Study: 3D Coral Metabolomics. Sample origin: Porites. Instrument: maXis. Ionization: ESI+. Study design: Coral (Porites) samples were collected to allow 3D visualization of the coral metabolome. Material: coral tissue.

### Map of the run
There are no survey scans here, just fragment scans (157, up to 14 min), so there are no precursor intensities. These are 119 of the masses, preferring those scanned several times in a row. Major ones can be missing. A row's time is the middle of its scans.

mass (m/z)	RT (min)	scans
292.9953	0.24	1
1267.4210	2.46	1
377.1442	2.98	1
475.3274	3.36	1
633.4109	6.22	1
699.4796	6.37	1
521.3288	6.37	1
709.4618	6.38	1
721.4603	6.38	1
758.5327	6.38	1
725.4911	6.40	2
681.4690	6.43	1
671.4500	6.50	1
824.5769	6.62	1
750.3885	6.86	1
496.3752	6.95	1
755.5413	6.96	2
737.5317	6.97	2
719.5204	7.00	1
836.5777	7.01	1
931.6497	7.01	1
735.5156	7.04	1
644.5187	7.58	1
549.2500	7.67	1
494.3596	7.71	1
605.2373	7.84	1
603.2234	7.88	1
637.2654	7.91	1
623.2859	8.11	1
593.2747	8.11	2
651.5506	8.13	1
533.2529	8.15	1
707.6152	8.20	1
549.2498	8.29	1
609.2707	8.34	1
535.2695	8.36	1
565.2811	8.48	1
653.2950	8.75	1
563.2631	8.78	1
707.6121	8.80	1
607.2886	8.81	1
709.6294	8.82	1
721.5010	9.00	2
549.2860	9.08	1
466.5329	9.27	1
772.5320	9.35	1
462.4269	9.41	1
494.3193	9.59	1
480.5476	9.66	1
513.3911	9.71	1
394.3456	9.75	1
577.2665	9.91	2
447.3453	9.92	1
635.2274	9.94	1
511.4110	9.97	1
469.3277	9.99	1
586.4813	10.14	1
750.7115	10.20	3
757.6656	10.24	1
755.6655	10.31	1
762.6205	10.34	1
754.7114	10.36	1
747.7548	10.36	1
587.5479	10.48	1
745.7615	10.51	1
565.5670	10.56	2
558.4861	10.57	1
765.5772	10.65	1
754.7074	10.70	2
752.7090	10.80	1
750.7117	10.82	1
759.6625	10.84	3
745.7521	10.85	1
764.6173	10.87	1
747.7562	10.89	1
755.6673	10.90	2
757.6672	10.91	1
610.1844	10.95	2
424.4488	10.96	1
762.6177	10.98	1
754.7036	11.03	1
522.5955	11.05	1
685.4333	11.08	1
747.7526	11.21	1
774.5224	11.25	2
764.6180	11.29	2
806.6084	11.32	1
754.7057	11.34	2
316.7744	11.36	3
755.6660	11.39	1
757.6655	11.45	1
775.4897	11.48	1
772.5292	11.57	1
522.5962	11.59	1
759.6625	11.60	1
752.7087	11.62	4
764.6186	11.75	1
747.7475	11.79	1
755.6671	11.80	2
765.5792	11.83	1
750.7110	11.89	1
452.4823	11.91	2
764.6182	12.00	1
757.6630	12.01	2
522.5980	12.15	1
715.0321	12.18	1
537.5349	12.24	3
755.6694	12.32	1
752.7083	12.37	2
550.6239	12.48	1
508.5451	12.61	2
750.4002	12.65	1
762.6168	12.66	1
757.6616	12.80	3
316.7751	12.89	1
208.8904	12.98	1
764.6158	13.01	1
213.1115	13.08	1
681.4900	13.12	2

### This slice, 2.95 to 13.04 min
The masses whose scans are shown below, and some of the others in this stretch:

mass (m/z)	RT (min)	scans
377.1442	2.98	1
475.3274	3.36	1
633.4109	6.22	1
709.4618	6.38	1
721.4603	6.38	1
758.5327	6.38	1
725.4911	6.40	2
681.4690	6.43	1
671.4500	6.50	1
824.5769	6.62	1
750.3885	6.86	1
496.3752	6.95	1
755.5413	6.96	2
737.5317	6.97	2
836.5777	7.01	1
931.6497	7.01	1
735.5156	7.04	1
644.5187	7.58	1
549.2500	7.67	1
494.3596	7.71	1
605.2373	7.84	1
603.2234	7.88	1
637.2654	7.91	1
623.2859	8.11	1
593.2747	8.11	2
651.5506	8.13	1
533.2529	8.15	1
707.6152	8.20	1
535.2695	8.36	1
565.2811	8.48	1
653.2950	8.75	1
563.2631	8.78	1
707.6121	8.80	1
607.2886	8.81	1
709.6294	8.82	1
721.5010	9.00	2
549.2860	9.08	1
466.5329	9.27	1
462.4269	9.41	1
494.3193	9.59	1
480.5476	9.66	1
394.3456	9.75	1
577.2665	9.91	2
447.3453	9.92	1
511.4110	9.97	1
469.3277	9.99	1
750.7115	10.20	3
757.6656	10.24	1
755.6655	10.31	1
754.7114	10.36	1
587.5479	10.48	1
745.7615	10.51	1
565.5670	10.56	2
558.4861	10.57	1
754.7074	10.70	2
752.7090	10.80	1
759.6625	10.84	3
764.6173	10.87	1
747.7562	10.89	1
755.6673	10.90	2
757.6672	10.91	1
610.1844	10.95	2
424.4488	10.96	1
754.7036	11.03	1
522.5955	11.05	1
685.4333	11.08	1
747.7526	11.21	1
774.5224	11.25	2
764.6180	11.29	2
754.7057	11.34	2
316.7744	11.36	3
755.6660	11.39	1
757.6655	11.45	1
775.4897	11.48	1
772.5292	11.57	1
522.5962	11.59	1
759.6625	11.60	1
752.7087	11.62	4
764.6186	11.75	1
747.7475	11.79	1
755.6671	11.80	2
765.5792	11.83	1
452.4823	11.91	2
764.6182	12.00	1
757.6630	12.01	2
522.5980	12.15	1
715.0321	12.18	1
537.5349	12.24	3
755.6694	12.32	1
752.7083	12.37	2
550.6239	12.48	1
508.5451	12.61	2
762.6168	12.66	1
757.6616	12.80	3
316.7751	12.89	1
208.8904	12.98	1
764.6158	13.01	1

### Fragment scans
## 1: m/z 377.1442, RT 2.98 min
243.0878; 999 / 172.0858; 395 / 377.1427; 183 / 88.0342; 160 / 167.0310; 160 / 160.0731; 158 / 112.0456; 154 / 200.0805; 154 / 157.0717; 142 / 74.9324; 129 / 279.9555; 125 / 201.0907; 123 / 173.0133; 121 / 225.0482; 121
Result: Tentatively Riboflavin, Cc1cc2nc3c(=O)[nH]c(=O)nc-3n(CC(O)C(O)C(O)CO)c2cc1C (C17H20N4O6, [M+H]+). Class: Pteridines and derivatives.
Peak formulas, by exact mass: 157.0717 C5H9N4O2+ | 167.0310 C3H7N2O6+ | 172.0858 C10H10N3+ | 200.0805 C11H10N3O+ | 201.0907 C13H13O2+ | 377.1427 C17H21N4O6+ (precursor)
Structure candidates for C17H20N4O6 [M+H]+, most likely first: Riboflavin, Cc1cc2nc3c(=O)[nH]c(=O)nc-3n(CC(O)C(O)C(O)CO)c2cc1C 0.62 | Cc1ccc2c(nc3c(=O)[nH]c(=O)nc-3n2CC(O)C(O)C(O)CO)c1C 0.11 | Cc1cc2nc3[nH]c(=O)n(CC(O)C(O)C(O)CO)c(=O)c3nc2cc1C 0.04 | not listed 0.23

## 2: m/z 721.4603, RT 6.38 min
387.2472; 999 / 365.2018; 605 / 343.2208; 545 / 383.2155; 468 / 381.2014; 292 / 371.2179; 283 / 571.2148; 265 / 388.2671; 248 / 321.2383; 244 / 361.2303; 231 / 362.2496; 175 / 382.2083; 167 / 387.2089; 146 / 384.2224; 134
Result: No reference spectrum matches. No formula scored well.

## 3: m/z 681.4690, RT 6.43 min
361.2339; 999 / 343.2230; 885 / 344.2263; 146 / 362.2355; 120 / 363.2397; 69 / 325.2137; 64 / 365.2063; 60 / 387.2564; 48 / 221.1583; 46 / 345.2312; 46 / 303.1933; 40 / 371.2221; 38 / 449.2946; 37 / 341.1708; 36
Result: Tentative composition C40H66NaO7+. Another ion of the same compound would help confirm this.
Peak formulas, by exact mass: 343.2230 C20H32NaO3+ | 361.2339 C20H34NaO4+ | 365.2063 C22H30NaO3+

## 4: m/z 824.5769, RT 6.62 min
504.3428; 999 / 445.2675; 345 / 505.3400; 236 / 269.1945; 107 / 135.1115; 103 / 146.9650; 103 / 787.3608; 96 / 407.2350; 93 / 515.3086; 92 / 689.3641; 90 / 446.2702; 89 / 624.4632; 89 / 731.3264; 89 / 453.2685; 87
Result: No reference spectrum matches. No formula scored well. Low-mass fragments fit 135.1115 C5H15N2O2+.

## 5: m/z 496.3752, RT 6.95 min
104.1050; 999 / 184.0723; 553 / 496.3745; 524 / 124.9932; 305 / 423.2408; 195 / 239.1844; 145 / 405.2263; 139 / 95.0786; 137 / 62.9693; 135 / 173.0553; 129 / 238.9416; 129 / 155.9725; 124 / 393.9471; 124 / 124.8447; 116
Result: Ion formula C25H55NO6P+; adduct and structure open. Much of the strong signal is not assigned to this ion.

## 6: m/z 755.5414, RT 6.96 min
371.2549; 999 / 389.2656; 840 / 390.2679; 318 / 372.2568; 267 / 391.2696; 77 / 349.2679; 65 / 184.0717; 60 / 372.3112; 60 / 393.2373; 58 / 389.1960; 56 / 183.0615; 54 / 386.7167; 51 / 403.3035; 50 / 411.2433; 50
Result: Tentative composition C44H76NaO8+.
Peak formulas, by exact mass: 183.0615 C7H12NaO4+ | 371.2549 C22H36NaO3+ | 393.2373 C24H34NaO3+ | 403.3035 C22H43O6+

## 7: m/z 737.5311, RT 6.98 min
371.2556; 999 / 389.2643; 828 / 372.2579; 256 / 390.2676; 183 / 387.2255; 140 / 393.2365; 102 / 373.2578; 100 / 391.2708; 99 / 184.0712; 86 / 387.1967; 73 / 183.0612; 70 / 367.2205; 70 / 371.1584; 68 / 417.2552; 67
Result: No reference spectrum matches. Candidate ion formulas, none certain: C41H73N2O9+, score 0.08.

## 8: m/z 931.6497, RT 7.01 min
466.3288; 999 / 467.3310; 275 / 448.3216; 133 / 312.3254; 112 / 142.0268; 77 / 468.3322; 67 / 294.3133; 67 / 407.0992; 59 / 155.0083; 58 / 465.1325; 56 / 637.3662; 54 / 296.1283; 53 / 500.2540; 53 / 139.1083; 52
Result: Tentative composition C46H97N2O12P2+. This scan alone may not settle the call.
Peak formulas, by exact mass: 142.0268 C2H9NO4P+ | 155.0083 C5H3N2O4+ | 294.3133 C20H40N+ | 296.1283 C18H18NO3+ | 312.3254 C20H42NO+

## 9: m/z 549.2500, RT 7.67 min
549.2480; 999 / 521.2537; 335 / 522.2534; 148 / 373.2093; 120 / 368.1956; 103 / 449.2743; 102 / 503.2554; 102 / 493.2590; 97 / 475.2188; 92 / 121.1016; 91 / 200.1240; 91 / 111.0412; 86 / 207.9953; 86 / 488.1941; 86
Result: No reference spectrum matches. No formula scored well. Neutral losses: CO to 521.2537. Low-mass fragments fit 121.1016 C9H13+.

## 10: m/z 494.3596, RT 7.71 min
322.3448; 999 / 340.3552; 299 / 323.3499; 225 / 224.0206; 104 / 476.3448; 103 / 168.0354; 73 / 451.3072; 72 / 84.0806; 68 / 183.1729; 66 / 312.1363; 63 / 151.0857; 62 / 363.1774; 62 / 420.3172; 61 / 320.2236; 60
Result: Likely the lipid LPE O-20:1 (C25H52NO6P, [M+H]+).
Peak formulas, by exact mass: 84.0806 C5H10N+ | 183.1729 C12H23O+ | 322.3448 C22H44N+ | 340.3552 C22H46NO+

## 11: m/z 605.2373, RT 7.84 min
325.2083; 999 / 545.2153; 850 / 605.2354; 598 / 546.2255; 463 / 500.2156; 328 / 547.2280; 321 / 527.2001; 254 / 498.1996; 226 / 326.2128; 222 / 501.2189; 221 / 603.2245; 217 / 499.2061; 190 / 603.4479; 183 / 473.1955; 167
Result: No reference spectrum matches. No formula scored well. Neutral losses: C2H4O2 to 545.2153, C5H8O4 to 473.1955.

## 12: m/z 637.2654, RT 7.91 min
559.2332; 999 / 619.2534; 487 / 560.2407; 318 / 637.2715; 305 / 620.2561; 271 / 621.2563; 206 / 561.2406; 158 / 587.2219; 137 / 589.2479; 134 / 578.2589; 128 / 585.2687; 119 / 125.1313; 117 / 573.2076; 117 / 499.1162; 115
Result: Tentative composition C36H37N4O7+. The call may need more than this one scan.
Peak formulas, by exact mass: 125.1313 C9H17+ | 559.2332 C34H31N4O4+ (C2H6O3 lost) | 589.2479 C35H33N4O5+ (CH4O2 lost) | 619.2534 C36H35N4O6+ (H2O lost) | 637.2715 C36H37N4O7+ (precursor)

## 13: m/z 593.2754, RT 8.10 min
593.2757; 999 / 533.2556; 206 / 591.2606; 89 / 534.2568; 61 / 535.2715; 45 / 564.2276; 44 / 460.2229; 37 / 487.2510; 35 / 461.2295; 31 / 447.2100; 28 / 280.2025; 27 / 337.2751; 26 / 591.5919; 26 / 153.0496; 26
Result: Tentative composition C35H37N4O5+. This scan alone may not settle the call.
Peak formulas, by exact mass: 153.0496 C3H9N2O5+ | 280.2025 C15H26N3O2+ | 447.2100 C30H27N2O2+ | 460.2229 C27H30N3O4+ | 461.2295 C29H33O5+ | 533.2556 C33H33N4O3+ (C2H4O2 lost) | 535.2715 C33H35N4O3+ (C2H2O2 lost) | 593.2757 C35H37N4O5+ (precursor)

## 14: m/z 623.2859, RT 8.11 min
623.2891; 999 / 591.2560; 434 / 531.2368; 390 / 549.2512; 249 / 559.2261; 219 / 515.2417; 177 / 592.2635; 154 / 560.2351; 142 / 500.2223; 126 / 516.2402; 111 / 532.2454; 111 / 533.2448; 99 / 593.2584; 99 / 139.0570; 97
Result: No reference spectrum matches. No formula scored well.

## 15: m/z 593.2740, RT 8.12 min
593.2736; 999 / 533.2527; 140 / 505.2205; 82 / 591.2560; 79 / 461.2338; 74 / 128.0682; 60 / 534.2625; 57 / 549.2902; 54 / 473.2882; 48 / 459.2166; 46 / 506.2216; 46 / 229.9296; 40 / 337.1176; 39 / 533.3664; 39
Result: Tentative composition C35H37N4O5+. This scan alone may not settle the call.
Peak formulas, by exact mass: 337.1176 C19H17N2O4+ | 461.2338 C30H29N4O+ | 505.2205 C31H29N4O3+ (C4H8O2 lost) | 533.2527 C33H33N4O3+ (C2H4O2 lost) | 549.2902 C34H37N4O3+ (CO2 lost) | 593.2736 C35H37N4O5+ (precursor)

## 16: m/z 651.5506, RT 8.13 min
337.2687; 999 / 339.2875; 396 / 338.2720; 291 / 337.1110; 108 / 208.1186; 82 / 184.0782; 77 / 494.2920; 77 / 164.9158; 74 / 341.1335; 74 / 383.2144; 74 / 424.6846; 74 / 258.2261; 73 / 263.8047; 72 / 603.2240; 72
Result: Tentative composition C38H76NaO6+. This scan alone may not settle the call.
Peak formulas, by exact mass: 337.2687 C19H38NaO3+

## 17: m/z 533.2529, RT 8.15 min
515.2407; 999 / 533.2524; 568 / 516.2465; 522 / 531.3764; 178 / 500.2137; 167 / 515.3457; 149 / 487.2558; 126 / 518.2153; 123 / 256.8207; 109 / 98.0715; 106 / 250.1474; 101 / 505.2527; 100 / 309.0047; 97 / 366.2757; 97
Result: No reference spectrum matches. Candidate ion formulas, none certain: C24H41N2O9S+, score 0.08. Neutral losses: H2O to 515.2407.

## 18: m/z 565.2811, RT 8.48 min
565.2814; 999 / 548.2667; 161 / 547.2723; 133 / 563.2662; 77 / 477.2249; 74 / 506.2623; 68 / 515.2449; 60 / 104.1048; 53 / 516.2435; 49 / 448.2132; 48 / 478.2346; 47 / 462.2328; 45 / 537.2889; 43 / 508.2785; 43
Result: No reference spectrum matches. No formula scored well. Neutral losses: H2O to 547.2723, CO to 537.2889.

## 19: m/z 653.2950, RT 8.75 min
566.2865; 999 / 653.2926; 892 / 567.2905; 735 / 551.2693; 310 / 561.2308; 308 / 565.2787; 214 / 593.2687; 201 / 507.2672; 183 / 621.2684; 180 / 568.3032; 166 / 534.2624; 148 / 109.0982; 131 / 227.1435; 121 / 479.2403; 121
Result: Tentative composition C37H41N4O7+. This scan alone may not settle the call.
Peak formulas, by exact mass: 227.1435 C16H19O+ | 551.2693 C33H35N4O4+ | 565.2787 C34H37N4O4+ (C3H4O3 lost) | 593.2687 C36H37N2O6+ (CH4N2O lost) | 621.2684 C36H37N4O6+ (CH4O lost) | 653.2926 C37H41N4O7+ (precursor)
Structure candidates for C37H40N4O7 [M+H]+, most likely first: C=Cc1c(C)c2cc3nc(c4c5nc(cc6[nH]c(cc1[nH]2)c(C)c6CC)C(C)=C5C(=O)OC4(OC)C(=O)OC)C(CCC(=O)OC)C3C 0.10 | C=Cc1c(C)c2cc3nc(c(C(=O)C(=O)OC)c4[nH]c(cc5nc(cc1[nH]2)C(C)=C5CC)c(C)c4C(=O)OC)C(CCC(=O)OC)C3C 0.03 | not listed 0.87

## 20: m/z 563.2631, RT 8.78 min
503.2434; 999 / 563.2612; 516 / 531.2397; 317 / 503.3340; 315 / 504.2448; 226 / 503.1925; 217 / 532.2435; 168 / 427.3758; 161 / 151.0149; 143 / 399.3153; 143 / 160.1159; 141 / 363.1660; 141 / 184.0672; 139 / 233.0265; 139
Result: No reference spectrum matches. No formula scored well. Neutral losses: CH4O to 531.2397, C2H4O2 to 503.2434.

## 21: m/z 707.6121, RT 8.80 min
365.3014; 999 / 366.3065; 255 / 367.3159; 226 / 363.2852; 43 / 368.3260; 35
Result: Tentative composition C42H84NaO6+.
Peak formulas, by exact mass: 363.2852 C21H40NaO3+ | 365.3014 C21H42NaO3+ | 367.3159 C21H44NaO3+

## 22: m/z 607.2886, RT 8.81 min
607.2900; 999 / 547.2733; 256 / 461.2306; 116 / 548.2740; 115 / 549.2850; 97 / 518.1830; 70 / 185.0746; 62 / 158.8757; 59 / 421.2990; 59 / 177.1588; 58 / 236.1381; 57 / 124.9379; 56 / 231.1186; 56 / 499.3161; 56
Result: Tentative composition C33H44NaO9+.

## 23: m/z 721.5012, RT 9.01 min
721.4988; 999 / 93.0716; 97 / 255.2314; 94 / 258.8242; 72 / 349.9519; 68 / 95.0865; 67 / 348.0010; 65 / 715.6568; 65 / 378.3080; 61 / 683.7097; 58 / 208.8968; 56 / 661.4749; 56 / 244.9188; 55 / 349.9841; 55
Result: Tentative composition C38H74O10P+.

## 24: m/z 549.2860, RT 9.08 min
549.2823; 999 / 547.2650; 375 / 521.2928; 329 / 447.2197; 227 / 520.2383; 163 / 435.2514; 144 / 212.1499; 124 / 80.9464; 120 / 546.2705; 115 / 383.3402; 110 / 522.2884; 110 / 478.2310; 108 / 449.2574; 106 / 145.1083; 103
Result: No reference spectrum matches. No formula scored well. Neutral losses: CO to 521.2928.

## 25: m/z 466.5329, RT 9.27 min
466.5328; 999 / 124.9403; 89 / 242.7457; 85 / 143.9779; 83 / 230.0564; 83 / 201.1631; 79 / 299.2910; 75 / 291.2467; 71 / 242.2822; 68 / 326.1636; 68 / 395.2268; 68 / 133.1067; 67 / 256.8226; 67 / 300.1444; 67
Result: Tentative composition C32H68N+. This scan alone may not settle the call.

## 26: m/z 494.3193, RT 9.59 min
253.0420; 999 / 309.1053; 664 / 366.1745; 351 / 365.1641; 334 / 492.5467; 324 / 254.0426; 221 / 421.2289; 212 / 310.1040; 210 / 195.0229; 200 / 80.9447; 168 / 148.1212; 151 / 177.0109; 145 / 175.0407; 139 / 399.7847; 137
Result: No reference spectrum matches. No formula scored well.

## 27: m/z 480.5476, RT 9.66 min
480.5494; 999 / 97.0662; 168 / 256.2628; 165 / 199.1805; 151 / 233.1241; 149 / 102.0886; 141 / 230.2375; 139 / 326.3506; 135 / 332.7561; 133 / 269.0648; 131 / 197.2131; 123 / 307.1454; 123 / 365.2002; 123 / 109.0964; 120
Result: Tentative composition C33H70N+. This scan alone may not settle the call. Much of the strong signal is not assigned to this ion.

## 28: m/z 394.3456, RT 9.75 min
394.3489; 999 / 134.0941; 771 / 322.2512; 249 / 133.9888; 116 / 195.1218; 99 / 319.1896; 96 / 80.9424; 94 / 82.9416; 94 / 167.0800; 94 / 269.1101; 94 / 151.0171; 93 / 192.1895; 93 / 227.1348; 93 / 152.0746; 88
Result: Tentative composition C28H44N+.

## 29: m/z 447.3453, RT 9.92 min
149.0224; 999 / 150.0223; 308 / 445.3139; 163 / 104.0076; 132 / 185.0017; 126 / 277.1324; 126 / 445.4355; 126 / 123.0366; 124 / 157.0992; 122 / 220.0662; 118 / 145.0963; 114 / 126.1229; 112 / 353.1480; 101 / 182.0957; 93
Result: Tentative composition C28H47O4+. Much of the strong signal is not assigned to this ion.

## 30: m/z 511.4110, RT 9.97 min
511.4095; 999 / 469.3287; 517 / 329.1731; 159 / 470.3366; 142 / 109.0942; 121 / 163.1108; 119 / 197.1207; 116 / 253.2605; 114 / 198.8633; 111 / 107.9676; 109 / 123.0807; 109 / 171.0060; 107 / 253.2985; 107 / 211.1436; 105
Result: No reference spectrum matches. No formula scored well.

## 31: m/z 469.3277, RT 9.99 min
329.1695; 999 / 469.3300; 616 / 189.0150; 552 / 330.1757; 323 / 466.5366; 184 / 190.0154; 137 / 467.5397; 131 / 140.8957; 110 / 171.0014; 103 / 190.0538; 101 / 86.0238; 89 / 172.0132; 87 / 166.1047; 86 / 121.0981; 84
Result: Tentative composition C28H46NaO4+.

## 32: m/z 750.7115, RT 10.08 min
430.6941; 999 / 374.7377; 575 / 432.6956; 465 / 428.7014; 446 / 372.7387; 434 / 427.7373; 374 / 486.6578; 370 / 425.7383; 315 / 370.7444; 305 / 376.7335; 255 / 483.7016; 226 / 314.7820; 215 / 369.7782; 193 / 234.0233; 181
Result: Tentative composition C51H92NO2+. Much of the strong signal is not assigned to this ion.

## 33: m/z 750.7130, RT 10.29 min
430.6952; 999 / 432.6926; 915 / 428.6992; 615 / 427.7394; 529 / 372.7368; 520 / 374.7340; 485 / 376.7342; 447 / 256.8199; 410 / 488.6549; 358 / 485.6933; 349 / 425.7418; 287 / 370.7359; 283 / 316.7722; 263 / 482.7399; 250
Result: Tentative composition C51H92NO2+. Much of the strong signal is not assigned to this ion.

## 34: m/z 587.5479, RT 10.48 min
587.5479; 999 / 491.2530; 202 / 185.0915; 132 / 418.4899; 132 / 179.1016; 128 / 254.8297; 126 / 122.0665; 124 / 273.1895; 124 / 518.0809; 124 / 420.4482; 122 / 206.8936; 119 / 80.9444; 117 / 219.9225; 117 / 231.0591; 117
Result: Tentative composition C36H72N2NaO2+. Another ion of the same compound would help confirm this. Much of the strong signal is not assigned to this ion.

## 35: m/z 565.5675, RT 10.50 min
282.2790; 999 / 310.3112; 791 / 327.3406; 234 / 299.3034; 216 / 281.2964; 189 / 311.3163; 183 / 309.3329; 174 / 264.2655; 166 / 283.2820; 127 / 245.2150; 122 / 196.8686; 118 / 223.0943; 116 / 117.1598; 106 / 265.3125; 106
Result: Tentative composition C36H73N2O2+.
Peak formulas, by exact mass: 281.2964 C18H37N2+ | 282.2790 C18H36NO+ | 299.3034 C18H39N2O+ | 310.3112 C20H40NO+
Structure candidates for C36H72N2O2 [M+H]+, most likely first: N-[2-(hexadecanoylamino)ethyl]octadecanamide, CCCCCCCCCCCCCCCCCC(=O)NCCNC(=O)CCCCCCCCCCCCCCC 0.29 | N-[4-(hexadecanoylamino)butyl]hexadecanamide, CCCCCCCCCCCCCCCC(=O)NCCCCNC(=O)CCCCCCCCCCCCCCC 0.06 | not listed 0.65

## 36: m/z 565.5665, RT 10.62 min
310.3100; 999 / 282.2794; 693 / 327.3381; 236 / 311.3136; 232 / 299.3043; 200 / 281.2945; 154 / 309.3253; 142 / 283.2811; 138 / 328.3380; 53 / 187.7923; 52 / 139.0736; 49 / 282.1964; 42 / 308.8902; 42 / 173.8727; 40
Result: [M+H]+ of C36H72N2O2; probably N-[2-(hexadecanoylamino)ethyl]octadecanamide, CCCCCCCCCCCCCCCCCC(=O)NCCNC(=O)CCCCCCCCCCCCCCC or a near isomer.
Peak formulas, by exact mass: 281.2945 C18H37N2+ | 282.2794 C18H36NO+ | 299.3043 C18H39N2O+ | 309.3253 C20H41N2+ | 310.3100 C20H40NO+ | 327.3381 C20H43N2O+

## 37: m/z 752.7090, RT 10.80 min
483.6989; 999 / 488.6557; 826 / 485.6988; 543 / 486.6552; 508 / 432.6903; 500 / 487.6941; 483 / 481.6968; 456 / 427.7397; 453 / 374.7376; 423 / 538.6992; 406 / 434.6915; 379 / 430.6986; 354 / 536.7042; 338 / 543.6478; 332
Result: Tentative composition C47H94NO5+. This scan alone may not settle the call.

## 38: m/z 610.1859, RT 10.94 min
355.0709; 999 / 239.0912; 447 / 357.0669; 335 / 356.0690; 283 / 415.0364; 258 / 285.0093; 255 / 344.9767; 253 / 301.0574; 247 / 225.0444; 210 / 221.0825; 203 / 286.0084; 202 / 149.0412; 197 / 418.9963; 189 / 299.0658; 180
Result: Reads as siloxane background ion. This scan alone may not settle the call.

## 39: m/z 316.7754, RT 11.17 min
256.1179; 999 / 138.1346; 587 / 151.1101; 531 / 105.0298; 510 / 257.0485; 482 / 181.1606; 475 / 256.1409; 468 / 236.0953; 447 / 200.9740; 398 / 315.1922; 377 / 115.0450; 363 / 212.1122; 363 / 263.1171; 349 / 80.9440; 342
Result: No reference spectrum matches. No formula scored well.

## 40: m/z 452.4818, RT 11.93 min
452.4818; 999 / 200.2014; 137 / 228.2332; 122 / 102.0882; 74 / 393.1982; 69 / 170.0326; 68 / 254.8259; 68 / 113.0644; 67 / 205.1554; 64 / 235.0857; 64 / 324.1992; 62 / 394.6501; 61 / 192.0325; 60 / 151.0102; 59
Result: Tentative composition C30H62NO+.

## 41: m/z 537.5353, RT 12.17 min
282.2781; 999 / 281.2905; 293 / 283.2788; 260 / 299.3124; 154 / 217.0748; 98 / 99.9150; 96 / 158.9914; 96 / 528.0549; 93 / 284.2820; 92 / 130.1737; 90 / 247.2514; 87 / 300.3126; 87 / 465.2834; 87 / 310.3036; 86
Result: Tentative composition C34H69N2O2+.
Peak formulas, by exact mass: 282.2781 C18H36NO+
Structure candidates for C34H68N2O2 [M+H]+, most likely first: N-[2-(hexadecanoylamino)ethyl]hexadecanamide, CCCCCCCCCCCCCCCC(=O)NCCNC(=O)CCCCCCCCCCCCCCC 0.20 | 2-hexyl-N-[2-(2-hexyldecanoylamino)ethyl]decanamide, CCCCCCCCC(CCCCCC)C(=O)NCCNC(=O)C(CCCCCC)CCCCCCCC 0.03 | not listed 0.77

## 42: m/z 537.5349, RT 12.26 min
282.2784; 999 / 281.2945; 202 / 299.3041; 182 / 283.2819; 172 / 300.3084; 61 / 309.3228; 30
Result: Tentative composition C34H69N2O2+. This scan alone may not settle the call.
Peak formulas, by exact mass: 281.2945 C18H37N2+ | 282.2784 C18H36NO+ | 299.3041 C18H39N2O+
Structure candidates for C34H68N2O2 [M+H]+, most likely first: N-[2-(hexadecanoylamino)ethyl]hexadecanamide, CCCCCCCCCCCCCCCC(=O)NCCNC(=O)CCCCCCCCCCCCCCC 0.15 | 2-hexyl-N-[2-(2-hexyldecanoylamino)ethyl]decanamide, CCCCCCCCC(CCCCCC)C(=O)NCCNC(=O)C(CCCCCC)CCCCCCCC 0.03 | not listed 0.82

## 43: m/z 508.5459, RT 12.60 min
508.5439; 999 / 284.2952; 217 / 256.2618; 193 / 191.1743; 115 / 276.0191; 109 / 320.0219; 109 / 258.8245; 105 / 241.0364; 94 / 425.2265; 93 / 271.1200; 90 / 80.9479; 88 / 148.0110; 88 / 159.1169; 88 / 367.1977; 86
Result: Tentative composition C34H70NO+. This scan alone may not settle the call.

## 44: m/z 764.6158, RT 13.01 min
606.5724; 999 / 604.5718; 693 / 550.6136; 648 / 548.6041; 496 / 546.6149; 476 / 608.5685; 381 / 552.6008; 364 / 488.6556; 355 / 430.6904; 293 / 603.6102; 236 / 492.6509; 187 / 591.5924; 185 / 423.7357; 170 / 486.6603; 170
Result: Tentative composition C42H87NO8P+.

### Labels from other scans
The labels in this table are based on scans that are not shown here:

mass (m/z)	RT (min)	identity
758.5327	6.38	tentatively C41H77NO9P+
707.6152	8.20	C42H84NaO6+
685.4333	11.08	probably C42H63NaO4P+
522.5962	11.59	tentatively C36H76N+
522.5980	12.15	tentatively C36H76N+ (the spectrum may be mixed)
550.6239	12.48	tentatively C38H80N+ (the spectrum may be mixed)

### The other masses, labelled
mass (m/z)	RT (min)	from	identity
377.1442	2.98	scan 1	tentatively Riboflavin, C17H20N4O6 [M+H]+
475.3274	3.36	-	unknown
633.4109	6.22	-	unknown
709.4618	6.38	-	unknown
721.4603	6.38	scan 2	unknown
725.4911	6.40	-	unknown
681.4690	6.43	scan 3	tentatively C40H66NaO7+
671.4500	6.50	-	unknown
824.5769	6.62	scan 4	unknown
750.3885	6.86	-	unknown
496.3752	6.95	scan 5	probably C25H55NO6P+ (the spectrum may be mixed)
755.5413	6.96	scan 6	tentatively C44H76NaO8+
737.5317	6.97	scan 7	unknown
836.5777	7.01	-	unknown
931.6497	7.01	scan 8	tentatively C46H97N2O12P2+
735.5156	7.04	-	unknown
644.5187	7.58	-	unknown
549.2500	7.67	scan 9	unknown
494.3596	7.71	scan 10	likely LPE O-20:1, C25H52NO6P [M+H]+
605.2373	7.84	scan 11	unknown
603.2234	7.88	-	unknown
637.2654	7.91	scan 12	tentatively C36H37N4O7+
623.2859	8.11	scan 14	unknown
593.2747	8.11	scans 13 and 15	tentatively C35H37N4O5+
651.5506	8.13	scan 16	tentatively C38H76NaO6+
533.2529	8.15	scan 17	unknown
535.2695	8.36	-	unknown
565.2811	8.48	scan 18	unknown
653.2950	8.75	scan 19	tentatively C37H41N4O7+
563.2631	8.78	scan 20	unknown
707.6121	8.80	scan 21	tentatively C42H84NaO6+
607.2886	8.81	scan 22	tentatively C33H44NaO9+
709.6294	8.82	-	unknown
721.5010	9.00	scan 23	tentatively C38H74O10P+
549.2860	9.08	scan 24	unknown
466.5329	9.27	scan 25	tentatively C32H68N+
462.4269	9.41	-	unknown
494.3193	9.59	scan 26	unknown
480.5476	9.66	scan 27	tentatively C33H70N+ (the spectrum may be mixed)
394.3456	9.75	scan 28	tentatively C28H44N+
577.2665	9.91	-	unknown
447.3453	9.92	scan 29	tentatively C28H47O4+ (the spectrum may be mixed)
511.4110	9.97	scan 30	unknown
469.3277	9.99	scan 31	tentatively C28H46NaO4+
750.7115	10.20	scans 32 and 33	tentatively C51H92NO2+ (the spectrum may be mixed)
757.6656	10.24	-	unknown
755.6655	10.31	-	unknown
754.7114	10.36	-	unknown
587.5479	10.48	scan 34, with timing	probably [M+Na]+ of the molecule that gives 565.5670 (likely N-[2-(hexadecanoylamino)ethyl]octadecanamide or an isomer), usually a lab contaminant
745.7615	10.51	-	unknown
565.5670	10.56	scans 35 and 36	likely N-[2-(hexadecanoylamino)ethyl]octadecanamide or an isomer, C36H72N2O2 [M+H]+, usually a lab contaminant
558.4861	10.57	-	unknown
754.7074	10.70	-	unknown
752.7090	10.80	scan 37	tentatively C47H94NO5+
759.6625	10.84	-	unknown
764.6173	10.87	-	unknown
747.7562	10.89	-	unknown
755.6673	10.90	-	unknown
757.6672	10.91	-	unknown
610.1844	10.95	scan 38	probably a siloxane background ion
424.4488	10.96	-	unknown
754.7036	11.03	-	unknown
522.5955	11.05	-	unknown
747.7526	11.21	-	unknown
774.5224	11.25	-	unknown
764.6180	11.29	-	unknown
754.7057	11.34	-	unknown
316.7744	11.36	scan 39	unknown
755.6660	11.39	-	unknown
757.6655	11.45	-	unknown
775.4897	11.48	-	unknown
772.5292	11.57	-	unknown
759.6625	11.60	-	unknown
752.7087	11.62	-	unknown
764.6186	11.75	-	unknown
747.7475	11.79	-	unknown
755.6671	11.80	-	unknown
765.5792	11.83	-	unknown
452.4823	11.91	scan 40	tentatively C30H62NO+
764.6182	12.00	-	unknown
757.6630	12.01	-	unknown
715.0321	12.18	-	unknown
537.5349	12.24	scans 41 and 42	tentatively C34H69N2O2+
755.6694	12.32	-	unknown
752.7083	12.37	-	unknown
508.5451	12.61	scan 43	tentatively C34H70NO+
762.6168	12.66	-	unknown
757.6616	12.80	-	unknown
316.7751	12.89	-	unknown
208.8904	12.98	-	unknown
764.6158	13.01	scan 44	tentatively C42H87NO8P+

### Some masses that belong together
- At 10.56 min, 2 masses probably come from one molecule, likely N-[2-(hexadecanoylamino)ethyl]octadecanamide or an isomer (C36H72N2O2), usually a lab contaminant: 565.5670 [M+H]+ and 587.5479 [M+Na]+.